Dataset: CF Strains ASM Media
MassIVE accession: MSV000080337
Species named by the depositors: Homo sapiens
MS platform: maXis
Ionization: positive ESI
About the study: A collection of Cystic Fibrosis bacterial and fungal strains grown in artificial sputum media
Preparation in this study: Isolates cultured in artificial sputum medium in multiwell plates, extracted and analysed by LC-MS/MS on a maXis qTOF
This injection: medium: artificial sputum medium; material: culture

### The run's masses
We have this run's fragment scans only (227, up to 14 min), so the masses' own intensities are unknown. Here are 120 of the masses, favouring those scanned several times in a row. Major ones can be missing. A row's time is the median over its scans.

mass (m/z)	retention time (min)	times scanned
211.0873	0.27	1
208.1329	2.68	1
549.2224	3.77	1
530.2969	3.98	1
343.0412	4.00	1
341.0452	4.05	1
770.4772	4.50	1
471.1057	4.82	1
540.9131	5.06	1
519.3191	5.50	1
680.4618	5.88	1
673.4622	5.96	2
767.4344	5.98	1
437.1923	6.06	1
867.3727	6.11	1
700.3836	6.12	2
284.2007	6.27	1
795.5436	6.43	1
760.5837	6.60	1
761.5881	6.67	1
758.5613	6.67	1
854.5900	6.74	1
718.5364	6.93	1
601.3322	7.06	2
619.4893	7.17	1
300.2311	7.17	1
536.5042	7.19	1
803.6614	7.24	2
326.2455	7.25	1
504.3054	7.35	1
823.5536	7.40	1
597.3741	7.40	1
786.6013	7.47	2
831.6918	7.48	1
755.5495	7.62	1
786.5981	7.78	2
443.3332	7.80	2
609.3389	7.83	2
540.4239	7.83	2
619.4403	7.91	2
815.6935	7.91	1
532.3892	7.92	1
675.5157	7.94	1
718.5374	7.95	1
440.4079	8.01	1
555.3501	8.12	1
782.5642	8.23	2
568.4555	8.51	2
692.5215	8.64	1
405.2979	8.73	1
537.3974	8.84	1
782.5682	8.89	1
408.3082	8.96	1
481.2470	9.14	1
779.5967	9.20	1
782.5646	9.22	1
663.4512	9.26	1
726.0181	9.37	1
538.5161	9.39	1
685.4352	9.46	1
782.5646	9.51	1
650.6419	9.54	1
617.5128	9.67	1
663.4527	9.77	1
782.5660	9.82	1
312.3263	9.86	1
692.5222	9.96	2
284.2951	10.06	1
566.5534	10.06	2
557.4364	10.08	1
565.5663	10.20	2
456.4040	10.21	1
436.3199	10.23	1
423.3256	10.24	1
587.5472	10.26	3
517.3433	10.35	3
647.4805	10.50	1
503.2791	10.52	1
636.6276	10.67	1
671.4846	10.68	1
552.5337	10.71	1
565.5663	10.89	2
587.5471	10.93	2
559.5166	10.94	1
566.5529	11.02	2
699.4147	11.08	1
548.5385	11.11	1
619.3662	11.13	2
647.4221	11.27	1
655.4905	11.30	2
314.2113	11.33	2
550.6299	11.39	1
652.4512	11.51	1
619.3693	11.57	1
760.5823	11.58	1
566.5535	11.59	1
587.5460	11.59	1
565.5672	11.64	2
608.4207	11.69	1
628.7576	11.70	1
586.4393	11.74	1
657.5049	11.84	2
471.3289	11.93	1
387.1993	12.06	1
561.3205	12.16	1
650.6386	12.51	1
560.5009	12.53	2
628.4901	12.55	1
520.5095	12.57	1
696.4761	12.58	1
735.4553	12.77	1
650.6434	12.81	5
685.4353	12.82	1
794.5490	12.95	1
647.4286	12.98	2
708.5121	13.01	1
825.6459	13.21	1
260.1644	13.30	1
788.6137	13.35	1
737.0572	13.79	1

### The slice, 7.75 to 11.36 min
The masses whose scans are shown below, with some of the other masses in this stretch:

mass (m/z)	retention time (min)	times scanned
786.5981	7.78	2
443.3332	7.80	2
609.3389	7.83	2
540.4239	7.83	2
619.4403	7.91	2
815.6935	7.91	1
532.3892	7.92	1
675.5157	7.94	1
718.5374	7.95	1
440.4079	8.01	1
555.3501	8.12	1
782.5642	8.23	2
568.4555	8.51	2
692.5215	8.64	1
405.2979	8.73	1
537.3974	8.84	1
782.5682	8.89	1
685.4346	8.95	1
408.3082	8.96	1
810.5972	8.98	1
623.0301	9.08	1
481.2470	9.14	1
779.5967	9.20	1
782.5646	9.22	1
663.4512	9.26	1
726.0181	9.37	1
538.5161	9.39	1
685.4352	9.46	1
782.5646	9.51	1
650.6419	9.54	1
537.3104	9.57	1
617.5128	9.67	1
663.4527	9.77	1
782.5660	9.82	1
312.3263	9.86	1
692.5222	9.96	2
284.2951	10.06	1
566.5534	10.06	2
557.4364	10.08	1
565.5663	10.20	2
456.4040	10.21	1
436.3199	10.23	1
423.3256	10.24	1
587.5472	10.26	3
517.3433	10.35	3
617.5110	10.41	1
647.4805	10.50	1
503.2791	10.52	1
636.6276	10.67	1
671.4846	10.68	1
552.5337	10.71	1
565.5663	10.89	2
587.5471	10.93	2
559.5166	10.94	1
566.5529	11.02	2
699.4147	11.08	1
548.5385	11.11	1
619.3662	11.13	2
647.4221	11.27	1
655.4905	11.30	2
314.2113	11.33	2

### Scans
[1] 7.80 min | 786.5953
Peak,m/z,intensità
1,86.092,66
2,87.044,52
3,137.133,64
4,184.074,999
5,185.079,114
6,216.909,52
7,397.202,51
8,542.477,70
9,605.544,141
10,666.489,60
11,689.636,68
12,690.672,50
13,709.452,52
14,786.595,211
Best ion formula, uncertain: C44H85NO8P+.
Fragment ions:
87.044 C4H7O2+
137.133 C10H17+
184.074 C5H15NO4P+
542.477 C32H64NO5+
786.595 precursor

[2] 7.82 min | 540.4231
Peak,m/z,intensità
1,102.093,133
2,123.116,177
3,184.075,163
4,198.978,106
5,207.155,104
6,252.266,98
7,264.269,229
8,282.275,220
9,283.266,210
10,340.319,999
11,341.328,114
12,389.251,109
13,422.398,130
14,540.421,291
Best ion formula, uncertain: C31H58NO6+. A better scan would help confirm this.
Fragment ions:
102.093 C5H12NO+
123.116 C9H15+
184.075 C12H10NO+
264.269 C18H34N+
340.319 C21H42NO2+
422.398 C27H52NO2+ (loss of C4H6O4)
540.421 precursor

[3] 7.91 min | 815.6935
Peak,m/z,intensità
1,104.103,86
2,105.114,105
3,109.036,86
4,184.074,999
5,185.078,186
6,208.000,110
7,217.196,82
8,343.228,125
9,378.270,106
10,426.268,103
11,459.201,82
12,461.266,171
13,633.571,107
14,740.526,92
Probably SM 42:1;O2, C47H95N2O6P, as [M+H]+. A better scan would help confirm this.
Fragment ions:
208.000 C5H7NO6P+
217.196 C16H25+
633.571 C36H78N2O4P+ (loss of C11H18O2)

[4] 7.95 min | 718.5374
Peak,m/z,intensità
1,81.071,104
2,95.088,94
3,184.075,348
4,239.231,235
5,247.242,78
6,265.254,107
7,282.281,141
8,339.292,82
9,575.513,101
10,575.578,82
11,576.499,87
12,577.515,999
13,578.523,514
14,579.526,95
Composition C39H77NO8P+; not identified further. Likely class: Glycerophospholipids.
Fragment ions:
81.071 C6H9+
184.075 C12H10NO+
247.242 C18H31+
265.254 C18H33O+
282.281 C18H36NO+
575.513 C34H72O4P+ (loss of C5H5NO4)
576.499 C36H66NO4+
578.523 C33H73NO4P+ (loss of C6H4O4)

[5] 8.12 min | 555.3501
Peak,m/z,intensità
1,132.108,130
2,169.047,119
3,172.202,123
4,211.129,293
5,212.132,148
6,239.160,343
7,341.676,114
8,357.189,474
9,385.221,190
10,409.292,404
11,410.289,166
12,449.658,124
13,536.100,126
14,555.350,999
Composition C28H52NaO9+; not identified further. A better scan would help confirm this.

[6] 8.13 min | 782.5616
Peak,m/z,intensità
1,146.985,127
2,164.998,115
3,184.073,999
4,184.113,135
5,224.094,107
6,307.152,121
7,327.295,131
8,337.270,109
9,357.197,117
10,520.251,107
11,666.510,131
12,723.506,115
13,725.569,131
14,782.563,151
Best ion formula, uncertain: C42H82NNaO8P+. A better scan would help confirm this.
Fragment ions:
146.985 C4H4O4P+
184.113 C13H14N+
337.270 C19H38NaO3+
782.563 precursor

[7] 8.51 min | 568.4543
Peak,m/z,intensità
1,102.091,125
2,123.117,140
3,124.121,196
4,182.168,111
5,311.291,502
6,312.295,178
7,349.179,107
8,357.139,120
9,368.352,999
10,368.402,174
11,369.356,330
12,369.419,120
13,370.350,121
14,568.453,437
Best ion formula, uncertain: C33H62NO6+. A better scan would help confirm this.

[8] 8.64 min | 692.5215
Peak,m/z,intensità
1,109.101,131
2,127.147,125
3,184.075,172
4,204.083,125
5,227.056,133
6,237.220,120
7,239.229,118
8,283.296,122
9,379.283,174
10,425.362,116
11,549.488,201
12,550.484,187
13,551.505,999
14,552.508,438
Composition C37H75NO8P+; not identified further. Likely class: Glycerophospholipids.
Fragment ions:
109.101 C8H13+
127.147 C9H19+
184.075 C12H10NO+
237.220 C16H29O+
379.283 C23H39O4+
425.362 C26H49O4+
549.488 C35H65O4+
550.484 C34H64NO4+
551.505 C35H67O4+ (loss of C2H8NO4P)

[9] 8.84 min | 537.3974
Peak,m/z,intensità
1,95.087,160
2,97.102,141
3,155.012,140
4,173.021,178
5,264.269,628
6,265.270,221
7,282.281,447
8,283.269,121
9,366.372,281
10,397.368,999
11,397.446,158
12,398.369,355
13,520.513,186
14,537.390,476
Small ions: 97.102 C7H13+. No formula scored well. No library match.

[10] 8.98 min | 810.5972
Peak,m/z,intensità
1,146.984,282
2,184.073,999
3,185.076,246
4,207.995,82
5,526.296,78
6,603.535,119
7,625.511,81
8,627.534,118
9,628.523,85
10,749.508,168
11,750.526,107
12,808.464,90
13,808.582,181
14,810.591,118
C46H85NO8P+; most likely C46H84NO8P as [M+H]+. No structure assigned. Likely class: Glycerophospholipids.
Fragment ions:
146.984 C4H4O4P+
184.073 C5H15NO4P+
526.296 C27H45NO7P+
603.535 C39H71O4+
627.534 C41H71O4+ (loss of C5H14NO4P)

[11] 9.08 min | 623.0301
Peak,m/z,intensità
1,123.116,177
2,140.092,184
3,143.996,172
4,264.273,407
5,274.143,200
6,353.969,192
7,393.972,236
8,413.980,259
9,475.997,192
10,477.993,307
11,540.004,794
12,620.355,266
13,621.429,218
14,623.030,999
Small ions: 140.092 C5H10N5+. No formula scored well. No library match.

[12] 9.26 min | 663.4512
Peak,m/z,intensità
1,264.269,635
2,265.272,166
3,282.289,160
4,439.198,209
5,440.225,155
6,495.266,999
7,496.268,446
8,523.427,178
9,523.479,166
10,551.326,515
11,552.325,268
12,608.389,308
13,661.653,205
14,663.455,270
Tentatively Tris(2,4-di-tert-butylphenyl)phosphate, CC(C)(C)c1ccc(OP(=O)(Oc2ccc(C(C)(C)C)cc2C(C)(C)C)Oc2ccc(C(C)(C)C)cc2C(C)(C)C)c(C(C)(C)C)c1 or a related isomer (C42H63O4P, [M+H]+). Some main peaks are unassigned, so the spectrum may be mixed.

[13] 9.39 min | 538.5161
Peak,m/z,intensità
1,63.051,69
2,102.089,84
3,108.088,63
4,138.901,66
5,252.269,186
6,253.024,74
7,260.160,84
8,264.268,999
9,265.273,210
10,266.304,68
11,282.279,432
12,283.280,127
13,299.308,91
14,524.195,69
Probably Cer 34:1;O2, C34H67NO3, as [M+H]+.
Fragment ions:
252.269 C17H34N+
264.268 C18H34N+
282.279 C18H36NO+

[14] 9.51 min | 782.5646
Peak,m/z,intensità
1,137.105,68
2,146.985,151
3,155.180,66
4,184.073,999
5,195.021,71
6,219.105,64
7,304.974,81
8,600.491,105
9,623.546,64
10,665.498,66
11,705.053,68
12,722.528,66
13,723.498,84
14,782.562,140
Best ion formula, uncertain: C42H82NNaO8P+. Likely class: Glycerophospholipids.
Fragment ions:
146.985 C4H4O4P+
155.180 C11H23+
723.498 C39H73NaO8P+ (loss of C3H9N)
782.562 precursor

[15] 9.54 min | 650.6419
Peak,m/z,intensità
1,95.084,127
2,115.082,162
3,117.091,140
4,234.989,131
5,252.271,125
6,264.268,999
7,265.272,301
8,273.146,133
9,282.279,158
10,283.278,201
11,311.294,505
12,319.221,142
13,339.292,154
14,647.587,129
Level 3: Cer 18:1;O2/24:0 | C42H83NO3 | [M+H]+.
Fragment ions:
117.091 C6H13O2+
252.271 C17H34N+
264.268 C18H34N+
282.279 C18H36NO+
311.294 C20H39O2+

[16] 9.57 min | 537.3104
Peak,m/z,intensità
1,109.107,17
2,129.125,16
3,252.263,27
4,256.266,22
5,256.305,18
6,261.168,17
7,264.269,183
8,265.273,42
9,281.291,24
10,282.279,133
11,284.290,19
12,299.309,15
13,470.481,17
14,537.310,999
Best ion formula, uncertain: C33H42N2NaO3+. This ion alone may not settle the call.

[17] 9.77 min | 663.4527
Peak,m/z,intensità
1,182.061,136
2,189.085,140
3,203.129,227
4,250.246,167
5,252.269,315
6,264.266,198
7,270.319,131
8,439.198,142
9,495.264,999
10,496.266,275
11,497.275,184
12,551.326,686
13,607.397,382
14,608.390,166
Tentatively Tris(2,4-di-tert-butylphenyl)phosphate, CC(C)(C)c1ccc(OP(=O)(Oc2ccc(C(C)(C)C)cc2C(C)(C)C)Oc2ccc(C(C)(C)C)cc2C(C)(C)C)c(C(C)(C)C)c1 or a related isomer (C42H63O4P, [M+H]+).

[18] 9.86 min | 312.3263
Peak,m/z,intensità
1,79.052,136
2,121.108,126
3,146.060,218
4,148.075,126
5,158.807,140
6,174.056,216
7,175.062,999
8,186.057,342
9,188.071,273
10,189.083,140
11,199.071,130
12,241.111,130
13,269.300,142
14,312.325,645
Best ion formula, uncertain: C20H42NO+. A better scan would help confirm this. Some main peaks are unassigned, so the spectrum may be mixed.

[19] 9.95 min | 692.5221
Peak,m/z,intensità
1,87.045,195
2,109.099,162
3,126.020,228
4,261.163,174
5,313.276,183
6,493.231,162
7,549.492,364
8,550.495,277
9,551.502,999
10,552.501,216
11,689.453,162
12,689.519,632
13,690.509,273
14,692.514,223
Best ion formula, uncertain: C37H75NO8P+.

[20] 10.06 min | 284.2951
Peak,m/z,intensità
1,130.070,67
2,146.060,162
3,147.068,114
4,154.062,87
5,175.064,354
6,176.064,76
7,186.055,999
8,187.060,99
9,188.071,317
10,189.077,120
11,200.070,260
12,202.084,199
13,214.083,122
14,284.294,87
Best ion formula, uncertain: C18H38NO+. Some main peaks are unassigned, so the spectrum may be mixed.

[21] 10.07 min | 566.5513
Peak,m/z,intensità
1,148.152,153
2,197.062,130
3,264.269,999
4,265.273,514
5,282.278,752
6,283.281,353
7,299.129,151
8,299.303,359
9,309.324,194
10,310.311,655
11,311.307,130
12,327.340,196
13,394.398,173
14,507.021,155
Lipid: Cer 18:1;O2/18:0 (C36H71NO3, [M+H]+). Double-bond positions are not determined.
Fragment ions:
264.269 C18H34N+
282.278 C18H36NO+
310.311 C20H40NO+

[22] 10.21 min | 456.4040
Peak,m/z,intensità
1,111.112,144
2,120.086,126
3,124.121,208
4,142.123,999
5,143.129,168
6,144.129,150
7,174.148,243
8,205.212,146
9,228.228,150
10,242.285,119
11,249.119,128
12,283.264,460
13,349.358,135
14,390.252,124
Best ion formula, uncertain: C27H54NO4+.

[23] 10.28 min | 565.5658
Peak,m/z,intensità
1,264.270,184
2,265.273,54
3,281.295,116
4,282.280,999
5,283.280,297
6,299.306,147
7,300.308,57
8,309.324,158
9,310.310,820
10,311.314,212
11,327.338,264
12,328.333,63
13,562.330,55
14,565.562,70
Likely N-[2-(hexadecanoylamino)ethyl]octadecanamide, CCCCCCCCCCCCCCCCCC(=O)NCCNC(=O)CCCCCCCCCCCCCCC or a close isomer (C36H72N2O2, [M+H]+).
Fragment ions:
264.270 C18H34N+
281.295 C18H37N2+
282.280 C18H36NO+
299.306 C18H39N2O+
309.324 C20H41N2+
310.310 C20H40NO+
327.338 C20H43N2O+
565.562 precursor

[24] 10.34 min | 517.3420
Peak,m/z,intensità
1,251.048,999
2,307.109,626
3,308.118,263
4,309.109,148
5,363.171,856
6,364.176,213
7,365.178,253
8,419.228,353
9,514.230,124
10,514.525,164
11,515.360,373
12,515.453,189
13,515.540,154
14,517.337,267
Composition C31H50O4P+; not identified further. A better scan would help confirm this.

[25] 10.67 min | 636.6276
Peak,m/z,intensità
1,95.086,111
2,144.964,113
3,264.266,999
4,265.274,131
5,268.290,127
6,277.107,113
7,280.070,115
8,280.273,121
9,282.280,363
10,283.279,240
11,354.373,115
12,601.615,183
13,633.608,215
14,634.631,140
ceramide; Cer 18:1;O2/23:0; C41H81NO3; [M+H]+.
Fragment ions:
95.086 C7H11+
264.266 C18H34N+
282.280 C18H36NO+
354.373 C23H48NO+

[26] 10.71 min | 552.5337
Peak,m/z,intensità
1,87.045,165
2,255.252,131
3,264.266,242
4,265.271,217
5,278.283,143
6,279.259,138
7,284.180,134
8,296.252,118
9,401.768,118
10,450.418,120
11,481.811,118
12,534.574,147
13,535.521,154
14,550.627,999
Best ion formula, uncertain: C35H70NO3+. Some main peaks are unassigned, so the spectrum may be mixed.

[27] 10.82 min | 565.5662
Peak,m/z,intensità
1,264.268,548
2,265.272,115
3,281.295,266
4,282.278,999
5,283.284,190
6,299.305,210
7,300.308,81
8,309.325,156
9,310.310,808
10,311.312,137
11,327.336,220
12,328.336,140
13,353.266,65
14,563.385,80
Tentatively N-[2-(hexadecanoylamino)ethyl]octadecanamide, CCCCCCCCCCCCCCCCCC(=O)NCCNC(=O)CCCCCCCCCCCCCCC or a related isomer (C36H72N2O2, [M+H]+).
Fragment ions:
264.268 C18H34N+
281.295 C18H37N2+
282.278 C18H36NO+
299.305 C18H39N2O+
309.325 C20H41N2+
310.310 C20H40NO+
327.336 C20H43N2O+

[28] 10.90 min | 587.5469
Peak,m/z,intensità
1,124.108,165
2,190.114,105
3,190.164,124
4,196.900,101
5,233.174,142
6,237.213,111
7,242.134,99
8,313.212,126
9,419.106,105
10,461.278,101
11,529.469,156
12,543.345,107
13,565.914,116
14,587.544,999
Comes out with scan 27, and together they fit one molecule, C36H72N2O2, as [M+H]+ there and [M+Na]+ here. So this ion is probably C36H72N2NaO2+.

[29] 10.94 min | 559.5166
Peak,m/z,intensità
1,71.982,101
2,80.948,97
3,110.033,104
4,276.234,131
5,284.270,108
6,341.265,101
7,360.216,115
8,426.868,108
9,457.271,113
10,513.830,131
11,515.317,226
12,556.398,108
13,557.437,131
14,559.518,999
Best ion formula, uncertain: C34H68N2NaO2+. This ion alone may not settle the call.

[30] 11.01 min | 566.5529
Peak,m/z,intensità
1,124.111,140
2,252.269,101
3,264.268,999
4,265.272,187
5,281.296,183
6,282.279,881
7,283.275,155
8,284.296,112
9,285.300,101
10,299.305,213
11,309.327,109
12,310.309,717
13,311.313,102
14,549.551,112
The fragments point to ceramide: Cer 18:1;O2/18:0, C36H71NO3, [M+H]+. Double-bond positions are not determined.
Fragment ions:
124.111 C8H14N+
252.269 C17H34N+
264.268 C18H34N+
282.279 C18H36NO+
284.296 C18H38NO+
310.309 C20H40NO+

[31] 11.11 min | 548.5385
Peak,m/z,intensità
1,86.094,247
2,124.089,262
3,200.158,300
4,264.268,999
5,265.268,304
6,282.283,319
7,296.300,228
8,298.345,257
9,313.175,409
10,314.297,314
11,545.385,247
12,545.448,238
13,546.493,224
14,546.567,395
Level 3: Cer 18:1;O2/18:0 | C36H71NO3 | [M+H-H2O]+. Double-bond positions are not determined.
Fragment ions:
264.268 C18H34N+
298.345 C20H44N+

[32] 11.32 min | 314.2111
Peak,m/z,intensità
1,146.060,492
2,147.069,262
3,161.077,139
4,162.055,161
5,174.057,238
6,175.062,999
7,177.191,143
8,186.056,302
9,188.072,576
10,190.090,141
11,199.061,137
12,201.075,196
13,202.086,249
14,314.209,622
C20H28NO2+; most likely C20H27NO2 as [M+H]+. No structure assigned. Likely class: Quinolines and derivatives.
Fragment ions:
146.060 C9H8NO+ (loss of C11H20O)
162.055 C9H8NO2+ (loss of C11H20)
186.056 C11H8NO2+ (loss of C9H20)
188.072 C11H10NO2+ (loss of C9H18)
202.086 C12H12NO2+ (loss of C8H16)
314.209 precursor

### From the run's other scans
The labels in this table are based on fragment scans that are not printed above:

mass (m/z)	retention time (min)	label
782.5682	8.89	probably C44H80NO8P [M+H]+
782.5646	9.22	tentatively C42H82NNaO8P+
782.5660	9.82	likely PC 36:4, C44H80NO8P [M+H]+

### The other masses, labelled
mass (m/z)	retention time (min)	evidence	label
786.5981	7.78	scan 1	tentatively C44H85NO8P+
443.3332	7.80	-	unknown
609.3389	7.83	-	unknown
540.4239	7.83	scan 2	tentatively C31H58NO6+
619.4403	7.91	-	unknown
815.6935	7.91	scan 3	likely SM 42:1;O2, C47H95N2O6P [M+H]+
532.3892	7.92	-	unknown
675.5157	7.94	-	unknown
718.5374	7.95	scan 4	C39H77NO8P+
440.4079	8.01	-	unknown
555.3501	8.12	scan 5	probably C28H52NaO9+
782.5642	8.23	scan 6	tentatively C42H82NNaO8P+
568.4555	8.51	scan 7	tentatively C33H62NO6+
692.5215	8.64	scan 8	C37H75NO8P+
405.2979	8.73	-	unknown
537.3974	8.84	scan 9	unknown
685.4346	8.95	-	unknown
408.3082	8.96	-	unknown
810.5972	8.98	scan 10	probably C46H84NO8P [M+H]+
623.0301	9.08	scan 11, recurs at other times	unknown (perhaps background, or a peak's tail)
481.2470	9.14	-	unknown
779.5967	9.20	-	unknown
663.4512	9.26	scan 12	tentatively Tris(2,4-di-tert-butylphenyl)phosphate or an isomer, C42H63O4P [M+H]+ (the spectrum may be mixed), usually a lab contaminant
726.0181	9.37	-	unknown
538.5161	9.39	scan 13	likely Cer 34:1;O2, C34H67NO3 [M+H]+
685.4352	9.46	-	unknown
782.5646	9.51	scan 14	tentatively C42H82NNaO8P+
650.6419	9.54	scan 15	Cer 18:1;O2/24:0, C42H83NO3 [M+H]+
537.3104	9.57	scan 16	tentatively C33H42N2NaO3+
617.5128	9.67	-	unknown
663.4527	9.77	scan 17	tentatively Tris(2,4-di-tert-butylphenyl)phosphate or an isomer, C42H63O4P [M+H]+, usually a lab contaminant
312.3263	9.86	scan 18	tentatively C20H42NO+ (the spectrum may be mixed)
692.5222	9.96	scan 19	tentatively C37H75NO8P+
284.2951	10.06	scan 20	tentatively C18H38NO+ (the spectrum may be mixed)
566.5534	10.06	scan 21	Cer 18:1;O2/18:0, C36H71NO3 [M+H]+
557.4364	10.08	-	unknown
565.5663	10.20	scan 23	likely N-[2-(hexadecanoylamino)ethyl]octadecanamide or an isomer, C36H72N2O2 [M+H]+, usually a lab contaminant
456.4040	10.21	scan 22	tentatively C27H54NO4+
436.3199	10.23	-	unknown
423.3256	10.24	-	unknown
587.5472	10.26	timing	probably [M+Na]+ of the molecule that gives 565.5663 (likely N-[2-(hexadecanoylamino)ethyl]octadecanamide or an isomer), usually a lab contaminant
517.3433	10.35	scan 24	probably C31H50O4P+
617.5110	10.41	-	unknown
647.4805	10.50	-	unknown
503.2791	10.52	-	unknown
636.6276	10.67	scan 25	Cer 18:1;O2/23:0, C41H81NO3 [M+H]+
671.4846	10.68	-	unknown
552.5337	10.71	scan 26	tentatively C35H70NO3+ (the spectrum may be mixed)
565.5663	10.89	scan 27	tentatively N-[2-(hexadecanoylamino)ethyl]octadecanamide or an isomer, C36H72N2O2 [M+H]+, usually a lab contaminant
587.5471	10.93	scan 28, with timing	probably [M+Na]+ of the molecule that gives 565.5663 (tentatively N-[2-(hexadecanoylamino)ethyl]octadecanamide or an isomer), usually a lab contaminant
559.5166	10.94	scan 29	tentatively C34H68N2NaO2+
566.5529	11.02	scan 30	Cer 18:1;O2/18:0, C36H71NO3 [M+H]+
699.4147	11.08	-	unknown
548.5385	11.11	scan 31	Cer 18:1;O2/18:0, C36H71NO3 [M+H-H2O]+
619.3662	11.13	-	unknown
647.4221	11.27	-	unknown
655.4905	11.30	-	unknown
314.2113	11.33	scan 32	probably C20H27NO2 [M+H]+

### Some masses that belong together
- At 10.20 min, 2 masses probably come from one molecule, likely N-[2-(hexadecanoylamino)ethyl]octadecanamide or an isomer (C36H72N2O2), usually a lab contaminant: 565.5663 [M+H]+ and 587.5472 [M+Na]+.
- At 10.89 min, 2 masses probably come from one molecule, tentatively N-[2-(hexadecanoylamino)ethyl]octadecanamide or an isomer (C36H72N2O2), usually a lab contaminant: 565.5663 [M+H]+ and 587.5471 [M+Na]+.